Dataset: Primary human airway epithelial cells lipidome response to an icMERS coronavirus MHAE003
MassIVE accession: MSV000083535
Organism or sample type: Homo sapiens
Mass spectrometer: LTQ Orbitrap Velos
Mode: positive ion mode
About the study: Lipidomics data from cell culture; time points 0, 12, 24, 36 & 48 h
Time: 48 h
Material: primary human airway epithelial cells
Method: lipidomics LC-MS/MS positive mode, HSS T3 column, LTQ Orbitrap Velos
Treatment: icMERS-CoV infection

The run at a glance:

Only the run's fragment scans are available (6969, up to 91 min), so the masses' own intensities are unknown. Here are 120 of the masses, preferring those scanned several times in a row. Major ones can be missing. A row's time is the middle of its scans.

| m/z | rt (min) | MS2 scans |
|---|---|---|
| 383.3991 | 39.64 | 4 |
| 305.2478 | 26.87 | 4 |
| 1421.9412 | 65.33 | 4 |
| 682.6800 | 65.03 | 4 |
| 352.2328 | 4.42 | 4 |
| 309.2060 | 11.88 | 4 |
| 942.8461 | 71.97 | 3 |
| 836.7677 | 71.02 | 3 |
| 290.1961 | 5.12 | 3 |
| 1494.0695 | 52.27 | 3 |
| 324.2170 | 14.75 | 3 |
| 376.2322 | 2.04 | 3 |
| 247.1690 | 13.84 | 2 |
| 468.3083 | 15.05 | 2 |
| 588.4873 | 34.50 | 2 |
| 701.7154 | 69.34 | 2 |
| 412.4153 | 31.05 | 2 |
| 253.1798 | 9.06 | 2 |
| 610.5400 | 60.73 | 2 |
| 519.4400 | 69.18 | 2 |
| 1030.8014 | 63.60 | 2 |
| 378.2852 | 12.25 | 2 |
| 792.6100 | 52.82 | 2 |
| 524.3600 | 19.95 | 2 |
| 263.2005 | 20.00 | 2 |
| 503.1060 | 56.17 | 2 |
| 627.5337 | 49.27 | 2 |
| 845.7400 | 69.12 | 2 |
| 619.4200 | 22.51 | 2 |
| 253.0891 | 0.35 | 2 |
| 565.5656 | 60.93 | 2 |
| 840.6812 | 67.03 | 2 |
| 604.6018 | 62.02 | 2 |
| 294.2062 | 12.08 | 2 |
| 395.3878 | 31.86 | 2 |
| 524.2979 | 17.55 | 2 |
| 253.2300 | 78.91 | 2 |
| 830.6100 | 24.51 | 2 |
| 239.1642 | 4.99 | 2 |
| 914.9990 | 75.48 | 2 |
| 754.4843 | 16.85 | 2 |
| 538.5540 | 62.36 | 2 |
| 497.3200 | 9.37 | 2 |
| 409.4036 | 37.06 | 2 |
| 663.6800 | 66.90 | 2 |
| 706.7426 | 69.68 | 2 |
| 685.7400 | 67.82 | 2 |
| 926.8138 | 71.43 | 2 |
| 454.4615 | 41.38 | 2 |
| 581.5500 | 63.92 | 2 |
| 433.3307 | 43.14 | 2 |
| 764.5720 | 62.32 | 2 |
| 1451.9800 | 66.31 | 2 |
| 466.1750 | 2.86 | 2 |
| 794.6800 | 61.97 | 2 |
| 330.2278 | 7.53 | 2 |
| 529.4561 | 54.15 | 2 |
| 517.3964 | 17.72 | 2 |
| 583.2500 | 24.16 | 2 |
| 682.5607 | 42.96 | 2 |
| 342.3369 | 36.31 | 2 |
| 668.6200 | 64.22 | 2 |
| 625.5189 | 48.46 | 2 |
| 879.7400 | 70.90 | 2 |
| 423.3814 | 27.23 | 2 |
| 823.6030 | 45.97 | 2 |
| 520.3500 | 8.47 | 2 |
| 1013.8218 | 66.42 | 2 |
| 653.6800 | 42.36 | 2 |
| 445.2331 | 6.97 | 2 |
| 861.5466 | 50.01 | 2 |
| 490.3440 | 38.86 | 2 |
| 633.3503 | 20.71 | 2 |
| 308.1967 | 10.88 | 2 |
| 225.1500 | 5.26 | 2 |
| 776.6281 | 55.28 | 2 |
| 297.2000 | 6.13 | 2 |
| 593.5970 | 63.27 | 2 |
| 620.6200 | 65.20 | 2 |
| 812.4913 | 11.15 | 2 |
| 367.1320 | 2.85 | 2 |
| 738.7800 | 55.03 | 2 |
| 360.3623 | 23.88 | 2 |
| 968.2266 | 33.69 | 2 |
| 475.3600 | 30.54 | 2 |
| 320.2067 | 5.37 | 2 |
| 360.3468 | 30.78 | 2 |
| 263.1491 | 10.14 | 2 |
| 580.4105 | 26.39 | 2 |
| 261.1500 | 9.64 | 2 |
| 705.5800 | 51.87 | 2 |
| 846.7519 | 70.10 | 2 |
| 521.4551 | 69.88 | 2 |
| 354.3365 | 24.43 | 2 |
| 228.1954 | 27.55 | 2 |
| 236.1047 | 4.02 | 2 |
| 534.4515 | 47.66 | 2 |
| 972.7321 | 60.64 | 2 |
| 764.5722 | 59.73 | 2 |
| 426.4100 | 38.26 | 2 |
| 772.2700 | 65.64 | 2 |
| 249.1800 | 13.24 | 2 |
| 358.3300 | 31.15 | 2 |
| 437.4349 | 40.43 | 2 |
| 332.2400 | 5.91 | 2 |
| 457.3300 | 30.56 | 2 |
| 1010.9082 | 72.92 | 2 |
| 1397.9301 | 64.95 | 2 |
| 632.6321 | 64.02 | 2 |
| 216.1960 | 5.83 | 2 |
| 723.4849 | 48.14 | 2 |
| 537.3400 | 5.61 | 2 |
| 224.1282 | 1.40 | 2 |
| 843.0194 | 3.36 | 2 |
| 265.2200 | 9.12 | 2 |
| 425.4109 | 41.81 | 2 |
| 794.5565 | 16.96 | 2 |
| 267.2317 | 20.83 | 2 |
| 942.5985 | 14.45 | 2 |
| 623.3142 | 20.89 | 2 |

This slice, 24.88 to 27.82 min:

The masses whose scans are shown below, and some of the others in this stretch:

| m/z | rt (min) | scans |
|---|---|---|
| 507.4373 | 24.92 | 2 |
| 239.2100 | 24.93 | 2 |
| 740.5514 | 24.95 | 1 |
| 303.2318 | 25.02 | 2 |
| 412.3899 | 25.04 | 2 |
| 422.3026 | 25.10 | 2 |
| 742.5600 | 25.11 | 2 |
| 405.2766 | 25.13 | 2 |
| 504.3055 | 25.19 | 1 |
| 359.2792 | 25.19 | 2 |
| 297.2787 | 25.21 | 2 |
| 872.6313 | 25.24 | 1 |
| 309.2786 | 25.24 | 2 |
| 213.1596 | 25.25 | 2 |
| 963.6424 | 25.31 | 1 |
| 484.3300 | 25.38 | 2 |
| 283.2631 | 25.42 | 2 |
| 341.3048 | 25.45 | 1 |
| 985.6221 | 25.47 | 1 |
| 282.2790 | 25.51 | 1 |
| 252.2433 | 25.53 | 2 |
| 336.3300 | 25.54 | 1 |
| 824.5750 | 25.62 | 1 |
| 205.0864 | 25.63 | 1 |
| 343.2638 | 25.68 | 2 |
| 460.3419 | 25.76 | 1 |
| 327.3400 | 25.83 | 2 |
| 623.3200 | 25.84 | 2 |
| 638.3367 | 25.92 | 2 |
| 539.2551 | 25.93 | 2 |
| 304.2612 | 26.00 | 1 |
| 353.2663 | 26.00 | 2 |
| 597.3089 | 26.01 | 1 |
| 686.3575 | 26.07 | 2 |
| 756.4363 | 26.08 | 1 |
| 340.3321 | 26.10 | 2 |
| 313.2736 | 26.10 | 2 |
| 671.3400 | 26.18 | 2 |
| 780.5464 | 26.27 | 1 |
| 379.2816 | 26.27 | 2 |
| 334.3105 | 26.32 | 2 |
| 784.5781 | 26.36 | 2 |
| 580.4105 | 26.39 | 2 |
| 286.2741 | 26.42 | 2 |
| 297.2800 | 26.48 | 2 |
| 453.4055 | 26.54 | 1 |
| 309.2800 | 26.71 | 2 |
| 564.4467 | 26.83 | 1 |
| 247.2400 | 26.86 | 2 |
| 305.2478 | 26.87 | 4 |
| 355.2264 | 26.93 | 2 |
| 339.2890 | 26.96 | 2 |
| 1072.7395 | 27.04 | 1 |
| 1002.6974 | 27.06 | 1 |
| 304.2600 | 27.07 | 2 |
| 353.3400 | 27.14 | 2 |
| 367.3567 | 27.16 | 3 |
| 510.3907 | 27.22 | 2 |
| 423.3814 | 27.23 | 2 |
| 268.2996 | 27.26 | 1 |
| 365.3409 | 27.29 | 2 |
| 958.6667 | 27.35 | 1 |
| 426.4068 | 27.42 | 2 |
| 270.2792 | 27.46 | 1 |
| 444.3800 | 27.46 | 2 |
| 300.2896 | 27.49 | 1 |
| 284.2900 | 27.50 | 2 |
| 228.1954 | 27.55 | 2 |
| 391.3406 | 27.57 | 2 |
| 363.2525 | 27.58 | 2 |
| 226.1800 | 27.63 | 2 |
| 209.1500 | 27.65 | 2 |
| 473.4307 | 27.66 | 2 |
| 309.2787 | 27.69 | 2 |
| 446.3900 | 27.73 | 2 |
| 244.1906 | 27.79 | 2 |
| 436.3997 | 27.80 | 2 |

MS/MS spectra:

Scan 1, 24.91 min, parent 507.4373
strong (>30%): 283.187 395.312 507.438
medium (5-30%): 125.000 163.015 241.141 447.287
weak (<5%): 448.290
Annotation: Tentative formulas, best first: C30H60NaO4+, score 0.23. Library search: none.

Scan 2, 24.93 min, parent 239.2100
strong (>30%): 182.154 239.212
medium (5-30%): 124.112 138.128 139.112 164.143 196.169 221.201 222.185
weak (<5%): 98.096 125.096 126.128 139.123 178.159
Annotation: Likely formula C14H26N2O ([M+H]+, ion C14H27N2O+).
Peak formulas, by exact mass: m/z 98.096 C6H12N+; m/z 124.112 C8H14N+; m/z 125.096 C8H13O+; m/z 126.128 C8H16N+; m/z 138.128 C9H16N+; m/z 139.112 C9H15O+; m/z 139.123 C8H15N2+; m/z 164.143 C11H18N+ loss of C3H9NO; m/z 178.159 C12H20N+ loss of C2H7NO; m/z 182.154 C11H20NO+ loss of C3H7N; m/z 196.169 C12H22NO+ loss of C2H5N; m/z 221.201 C14H25N2+ loss of H2O; m/z 222.185 C14H24NO+ loss of NH3; m/z 239.212 precursor

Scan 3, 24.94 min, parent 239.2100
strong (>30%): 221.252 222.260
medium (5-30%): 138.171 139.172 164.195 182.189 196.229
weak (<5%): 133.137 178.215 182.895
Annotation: Ion formula C14H27N2O+; adduct and structure open. A better scan would help confirm this. Some main peaks are unassigned, so the spectrum may be mixed.

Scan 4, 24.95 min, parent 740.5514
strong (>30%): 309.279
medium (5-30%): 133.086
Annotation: Likely formula C38H74O12 ([M+NH4]+, ion C38H78NO12+). Class: Fatty Acyls.
Possible structures for C38H74O12 [M+NH4]+ (probability): CCCCCCCCC=CCCCCCCCC(=O)OCCOCCOCCOCCOCCOCCOCCOCCOCCOCCO (in silico) (0.22); none of these (0.78)
Peak formulas, by exact mass: m/z 133.086 C6H13O3+; m/z 309.279 C20H37O2+

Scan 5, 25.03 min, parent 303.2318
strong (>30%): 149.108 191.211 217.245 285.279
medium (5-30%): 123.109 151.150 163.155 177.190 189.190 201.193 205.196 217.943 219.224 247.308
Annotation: Ion formula C20H31O2+; adduct and structure open. A better scan would help confirm this. Some main peaks are unassigned, so the spectrum may be mixed.

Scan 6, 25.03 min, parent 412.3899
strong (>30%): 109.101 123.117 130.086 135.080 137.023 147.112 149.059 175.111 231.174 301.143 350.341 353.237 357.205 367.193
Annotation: By mass alone: 147.112 C6H15N2O2+, 123.117 C9H15+, 109.101 C8H13+. Tentative formulas, best first: C24H50N3O2+, score 0.26. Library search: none.

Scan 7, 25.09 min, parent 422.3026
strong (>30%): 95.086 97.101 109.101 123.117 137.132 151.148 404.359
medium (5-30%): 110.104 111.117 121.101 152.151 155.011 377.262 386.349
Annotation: By mass alone: 151.148 C11H19+, 137.132 C10H17+, 123.117 C9H15+, 121.101 C9H13+, 111.117 C8H15+, 109.101 C8H13+, 97.101 C7H13+, 95.086 C7H11+. No confident formula. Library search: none.

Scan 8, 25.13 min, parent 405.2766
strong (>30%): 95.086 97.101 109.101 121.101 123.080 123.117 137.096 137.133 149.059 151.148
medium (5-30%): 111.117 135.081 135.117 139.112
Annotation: By mass alone: 151.148 C11H19+, 139.112 C9H15O+, 137.133 C10H17+, 135.117 C10H15+, 135.081 C9H11O+, 123.117 C9H15+, 123.080 C8H11O+, 121.101 C9H13+, 111.117 C8H15+, 109.101 C8H13+, 97.101 C7H13+, 95.086 C7H11+. Tentative formulas, best first: C28H37O2+, score 0.26. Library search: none.

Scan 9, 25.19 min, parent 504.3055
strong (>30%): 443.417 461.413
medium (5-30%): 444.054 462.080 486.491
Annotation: Ion formula C23H48NNaO7P+; adduct and structure open. A better scan would help confirm this. Some main peaks are unassigned, so the spectrum may be mixed.

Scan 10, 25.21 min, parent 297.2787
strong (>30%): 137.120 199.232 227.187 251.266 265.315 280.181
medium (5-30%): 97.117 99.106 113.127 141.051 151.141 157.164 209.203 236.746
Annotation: Ion formula C19H37O2+; adduct and structure open. A better scan would help confirm this. Some main peaks are unassigned, so the spectrum may be mixed.

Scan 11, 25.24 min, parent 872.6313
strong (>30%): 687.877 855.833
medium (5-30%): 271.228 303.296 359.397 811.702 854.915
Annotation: Best ion formula, uncertain: C44H90NO15+. A better scan would help confirm this. Some main peaks are unassigned, so the spectrum may be mixed.

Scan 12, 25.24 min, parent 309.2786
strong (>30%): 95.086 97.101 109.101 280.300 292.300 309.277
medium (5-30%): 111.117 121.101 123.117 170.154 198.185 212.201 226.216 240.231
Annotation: Ion formula C20H37O2+; adduct and structure open.

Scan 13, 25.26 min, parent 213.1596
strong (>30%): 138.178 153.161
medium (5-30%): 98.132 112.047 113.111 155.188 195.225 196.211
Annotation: Ion formula C11H21N2O2+; adduct and structure open. A better scan would help confirm this. Some main peaks are unassigned, so the spectrum may be mixed.

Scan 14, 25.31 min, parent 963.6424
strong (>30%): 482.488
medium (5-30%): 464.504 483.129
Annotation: Best ion formula, uncertain: C46H97N2O14P2+. Another ion of the same compound would help confirm this.

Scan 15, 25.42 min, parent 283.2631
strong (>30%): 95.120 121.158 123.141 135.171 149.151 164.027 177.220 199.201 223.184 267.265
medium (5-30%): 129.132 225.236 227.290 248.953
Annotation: Ion formula C18H35O2+; adduct and structure open. A better scan would help confirm this. Some main peaks are unassigned, so the spectrum may be mixed.

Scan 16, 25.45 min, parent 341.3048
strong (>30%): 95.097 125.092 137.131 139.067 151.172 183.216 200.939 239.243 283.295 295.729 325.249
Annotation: Ion formula C21H41O3+; adduct and structure open. A better scan would help confirm this. Some main peaks are unassigned, so the spectrum may be mixed.

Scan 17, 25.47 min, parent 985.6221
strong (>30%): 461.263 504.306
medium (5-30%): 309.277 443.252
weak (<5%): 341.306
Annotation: Ion formula C46H96N2NaO14P2+; adduct and structure open. Class: Glycerophospholipids.

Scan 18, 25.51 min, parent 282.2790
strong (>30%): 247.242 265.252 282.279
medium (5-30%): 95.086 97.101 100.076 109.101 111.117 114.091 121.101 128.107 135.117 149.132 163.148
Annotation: A weak lead: FA 18:1 amide, C18H35NO, [M+H]+.
Peak formulas, by exact mass: m/z 95.086 C7H11+; m/z 97.101 C7H13+; m/z 100.076 C5H10NO+; m/z 109.101 C8H13+; m/z 111.117 C8H15+; m/z 114.091 C6H12NO+; m/z 121.101 C9H13+; m/z 128.107 C7H14NO+; m/z 135.117 C10H15+; m/z 149.132 C11H17+; m/z 247.242 C18H31+ loss of H2O + NH3; m/z 265.252 C18H33O+ loss of NH3; m/z 282.279 precursor

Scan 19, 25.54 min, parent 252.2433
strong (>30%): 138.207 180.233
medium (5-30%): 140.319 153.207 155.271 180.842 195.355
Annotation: Ion formula C15H30N3+; adduct and structure open. A better scan would help confirm this. Some main peaks are unassigned, so the spectrum may be mixed.

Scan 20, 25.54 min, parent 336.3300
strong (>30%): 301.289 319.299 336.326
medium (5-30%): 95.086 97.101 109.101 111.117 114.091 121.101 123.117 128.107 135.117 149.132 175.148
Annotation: By mass alone: 135.117 C10H15+, 123.117 C9H15+, 121.101 C9H13+, 111.117 C8H15+, 109.101 C8H13+, 97.101 C7H13+, 95.086 C7H11+. No confident formula. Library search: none.

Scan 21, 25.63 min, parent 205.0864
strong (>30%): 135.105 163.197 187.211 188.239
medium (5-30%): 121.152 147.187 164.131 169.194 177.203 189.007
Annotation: Best ion formula, uncertain: C12H13O3+. A better scan would help confirm this. Some main peaks are unassigned, so the spectrum may be mixed.

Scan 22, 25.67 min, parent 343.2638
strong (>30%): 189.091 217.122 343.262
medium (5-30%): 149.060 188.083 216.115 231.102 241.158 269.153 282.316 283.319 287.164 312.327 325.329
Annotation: Tentative formulas, best first: C23H35O2+, score 0.28. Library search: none.

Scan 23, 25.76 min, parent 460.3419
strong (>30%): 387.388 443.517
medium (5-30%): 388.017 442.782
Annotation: Ion formula C28H46NO4+; adduct and structure open. A better scan would help confirm this. Some main peaks are unassigned, so the spectrum may be mixed.

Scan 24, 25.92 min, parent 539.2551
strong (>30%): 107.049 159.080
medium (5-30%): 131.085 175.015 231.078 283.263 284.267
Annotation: By mass alone: 131.085 C10H11+, 107.049 C7H7O+. Tentative formulas, best first: C31H40O6P+, score 0.16. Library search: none.

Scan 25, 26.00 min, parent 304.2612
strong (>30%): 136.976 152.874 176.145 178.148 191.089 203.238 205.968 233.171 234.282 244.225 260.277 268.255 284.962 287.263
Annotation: Ion formula C18H35NNaO+; adduct and structure open. Another ion of the same compound would help confirm this.

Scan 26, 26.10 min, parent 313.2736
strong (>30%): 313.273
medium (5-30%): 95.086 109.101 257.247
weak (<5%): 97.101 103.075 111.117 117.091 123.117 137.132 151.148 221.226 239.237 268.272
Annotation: Ion formula C19H37O3+; adduct and structure open. Class: Glycerolipids.
Peak formulas, by exact mass: m/z 95.086 C7H11+; m/z 97.101 C7H13+; m/z 103.075 C5H11O2+; m/z 109.101 C8H13+; m/z 111.117 C8H15+; m/z 117.091 C6H13O2+; m/z 123.117 C9H15+; m/z 137.132 C10H17+; m/z 151.148 C11H19+; m/z 221.226 C16H29+ loss of C3H8O3; m/z 239.237 C16H31O+ loss of C3H6O2; m/z 257.247 C16H33O2+ loss of C3H4O; m/z 313.273 precursor

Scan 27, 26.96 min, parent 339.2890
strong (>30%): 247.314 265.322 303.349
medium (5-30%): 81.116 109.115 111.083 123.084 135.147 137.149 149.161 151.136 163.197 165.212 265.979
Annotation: Ion formula C21H39O3+; adduct and structure open. A better scan would help confirm this. Some main peaks are unassigned, so the spectrum may be mixed.

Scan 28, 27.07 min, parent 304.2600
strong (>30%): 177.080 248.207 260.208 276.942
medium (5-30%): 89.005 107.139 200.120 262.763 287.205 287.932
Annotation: Ion formula C18H35NNaO+; adduct and structure open. Another ion of the same compound would help confirm this. Some main peaks are unassigned, so the spectrum may be mixed.

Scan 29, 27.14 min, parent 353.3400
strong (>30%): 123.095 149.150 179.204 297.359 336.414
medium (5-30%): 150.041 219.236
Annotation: Ion formula C23H45O2+; adduct and structure open. A better scan would help confirm this. Some main peaks are unassigned, so the spectrum may be mixed.

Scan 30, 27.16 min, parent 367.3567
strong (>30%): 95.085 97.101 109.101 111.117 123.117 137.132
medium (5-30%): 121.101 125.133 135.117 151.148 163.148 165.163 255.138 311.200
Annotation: Likely formula C24H46O2 ([M+H]+, ion C24H47O2+).
Peak formulas, by exact mass: m/z 95.085 C7H11+; m/z 97.101 C7H13+; m/z 109.101 C8H13+; m/z 111.117 C8H15+; m/z 121.101 C9H13+; m/z 123.117 C9H15+; m/z 125.133 C9H17+; m/z 135.117 C10H15+; m/z 137.132 C10H17+; m/z 151.148 C11H19+; m/z 163.148 C12H19+; m/z 165.163 C12H21+

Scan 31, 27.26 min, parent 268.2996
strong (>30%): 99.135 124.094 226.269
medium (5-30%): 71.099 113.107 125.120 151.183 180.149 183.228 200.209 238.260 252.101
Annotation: Best ion formula, uncertain: C18H38N+. Some main peaks are unassigned, so the spectrum may be mixed.

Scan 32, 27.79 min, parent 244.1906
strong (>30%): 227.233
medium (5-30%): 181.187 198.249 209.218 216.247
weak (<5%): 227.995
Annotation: Ion formula C13H26NO3+; adduct and structure open. A better scan would help confirm this. Some main peaks are unassigned, so the spectrum may be mixed.

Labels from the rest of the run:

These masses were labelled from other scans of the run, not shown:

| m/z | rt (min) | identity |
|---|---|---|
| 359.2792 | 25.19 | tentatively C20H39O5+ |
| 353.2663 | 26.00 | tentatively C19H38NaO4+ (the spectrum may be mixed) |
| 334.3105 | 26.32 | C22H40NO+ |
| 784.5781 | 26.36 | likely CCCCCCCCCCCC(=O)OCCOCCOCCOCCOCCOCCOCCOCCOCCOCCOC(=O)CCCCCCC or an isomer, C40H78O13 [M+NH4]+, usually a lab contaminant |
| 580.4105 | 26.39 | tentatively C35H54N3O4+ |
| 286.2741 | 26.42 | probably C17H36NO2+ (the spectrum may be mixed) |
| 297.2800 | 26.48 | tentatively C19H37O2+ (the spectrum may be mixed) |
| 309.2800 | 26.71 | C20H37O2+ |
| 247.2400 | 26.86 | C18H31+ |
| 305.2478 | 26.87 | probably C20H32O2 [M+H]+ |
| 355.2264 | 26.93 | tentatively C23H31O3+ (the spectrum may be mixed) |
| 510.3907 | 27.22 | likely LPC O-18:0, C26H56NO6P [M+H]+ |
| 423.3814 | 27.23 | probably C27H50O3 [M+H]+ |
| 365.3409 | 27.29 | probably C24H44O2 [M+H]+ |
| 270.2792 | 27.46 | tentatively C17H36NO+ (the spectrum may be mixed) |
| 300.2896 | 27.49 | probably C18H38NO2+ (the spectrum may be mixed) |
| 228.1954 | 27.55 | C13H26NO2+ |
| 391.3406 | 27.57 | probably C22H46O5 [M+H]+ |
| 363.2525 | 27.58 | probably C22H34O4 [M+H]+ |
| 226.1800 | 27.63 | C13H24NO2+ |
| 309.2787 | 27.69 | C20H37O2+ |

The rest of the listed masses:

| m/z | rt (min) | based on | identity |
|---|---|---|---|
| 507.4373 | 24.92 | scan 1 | unassigned |
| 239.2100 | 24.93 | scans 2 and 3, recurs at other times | probably C14H26N2O [M+H]+ (perhaps background, or a peak's tail) |
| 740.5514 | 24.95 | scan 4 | probably C38H74O12 [M+NH4]+ |
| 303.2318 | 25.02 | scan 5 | probably C20H31O2+ (the spectrum may be mixed) |
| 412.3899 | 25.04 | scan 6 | unassigned |
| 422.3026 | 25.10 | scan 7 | unassigned |
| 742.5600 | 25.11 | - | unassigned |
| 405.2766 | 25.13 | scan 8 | unassigned |
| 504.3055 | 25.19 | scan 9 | probably C23H48NNaO7P+ (the spectrum may be mixed) |
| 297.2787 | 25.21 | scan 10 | probably C19H37O2+ (the spectrum may be mixed) |
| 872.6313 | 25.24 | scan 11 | tentatively C44H90NO15+ (the spectrum may be mixed) |
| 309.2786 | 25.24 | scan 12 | probably C20H37O2+ |
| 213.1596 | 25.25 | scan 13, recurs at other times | probably C11H21N2O2+ (the spectrum may be mixed) (perhaps background, or a peak's tail) |
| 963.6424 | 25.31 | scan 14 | tentatively C46H97N2O14P2+ |
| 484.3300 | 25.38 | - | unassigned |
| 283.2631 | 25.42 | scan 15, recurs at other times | probably C18H35O2+ (the spectrum may be mixed) (perhaps background, or a peak's tail) |
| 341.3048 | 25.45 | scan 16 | probably C21H41O3+ (the spectrum may be mixed) |
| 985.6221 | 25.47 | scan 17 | C46H96N2NaO14P2+ |
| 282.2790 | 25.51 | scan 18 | tentatively FA 18:1 amide, C18H35NO [M+H]+, usually a lab contaminant |
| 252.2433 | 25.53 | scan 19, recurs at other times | probably C15H30N3+ (the spectrum may be mixed) (perhaps background, or a peak's tail) |
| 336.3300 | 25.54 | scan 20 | unassigned |
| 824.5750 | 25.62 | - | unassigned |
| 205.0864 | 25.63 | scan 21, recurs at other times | tentatively C12H13O3+ (the spectrum may be mixed) (perhaps background, or a peak's tail) |
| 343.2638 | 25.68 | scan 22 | unassigned |
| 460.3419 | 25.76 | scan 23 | probably C28H46NO4+ (the spectrum may be mixed) |
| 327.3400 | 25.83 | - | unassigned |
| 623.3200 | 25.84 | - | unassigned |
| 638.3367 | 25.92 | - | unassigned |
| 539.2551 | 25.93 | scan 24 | unassigned |
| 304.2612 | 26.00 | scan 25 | probably C18H35NNaO+ |
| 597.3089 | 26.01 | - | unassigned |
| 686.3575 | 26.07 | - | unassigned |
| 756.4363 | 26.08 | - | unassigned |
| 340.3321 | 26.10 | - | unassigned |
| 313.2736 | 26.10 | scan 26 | C19H37O3+ |
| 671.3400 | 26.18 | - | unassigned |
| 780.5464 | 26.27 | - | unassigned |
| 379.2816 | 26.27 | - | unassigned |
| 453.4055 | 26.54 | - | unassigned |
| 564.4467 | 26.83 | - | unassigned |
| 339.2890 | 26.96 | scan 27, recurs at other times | probably C21H39O3+ (the spectrum may be mixed) (perhaps background, or a peak's tail) |
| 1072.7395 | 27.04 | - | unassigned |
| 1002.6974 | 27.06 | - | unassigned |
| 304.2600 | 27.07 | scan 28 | probably C18H35NNaO+ (the spectrum may be mixed) |
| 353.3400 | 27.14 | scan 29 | probably C23H45O2+ (the spectrum may be mixed) |
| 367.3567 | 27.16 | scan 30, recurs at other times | probably C24H46O2 [M+H]+ (perhaps background, or a peak's tail) |
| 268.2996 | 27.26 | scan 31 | tentatively C18H38N+ (the spectrum may be mixed) |
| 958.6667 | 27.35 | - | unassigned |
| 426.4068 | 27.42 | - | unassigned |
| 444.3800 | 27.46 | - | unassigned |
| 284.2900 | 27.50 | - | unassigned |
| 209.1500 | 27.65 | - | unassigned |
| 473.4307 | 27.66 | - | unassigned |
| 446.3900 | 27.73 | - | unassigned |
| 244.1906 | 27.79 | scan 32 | probably C13H26NO3+ (the spectrum may be mixed) |
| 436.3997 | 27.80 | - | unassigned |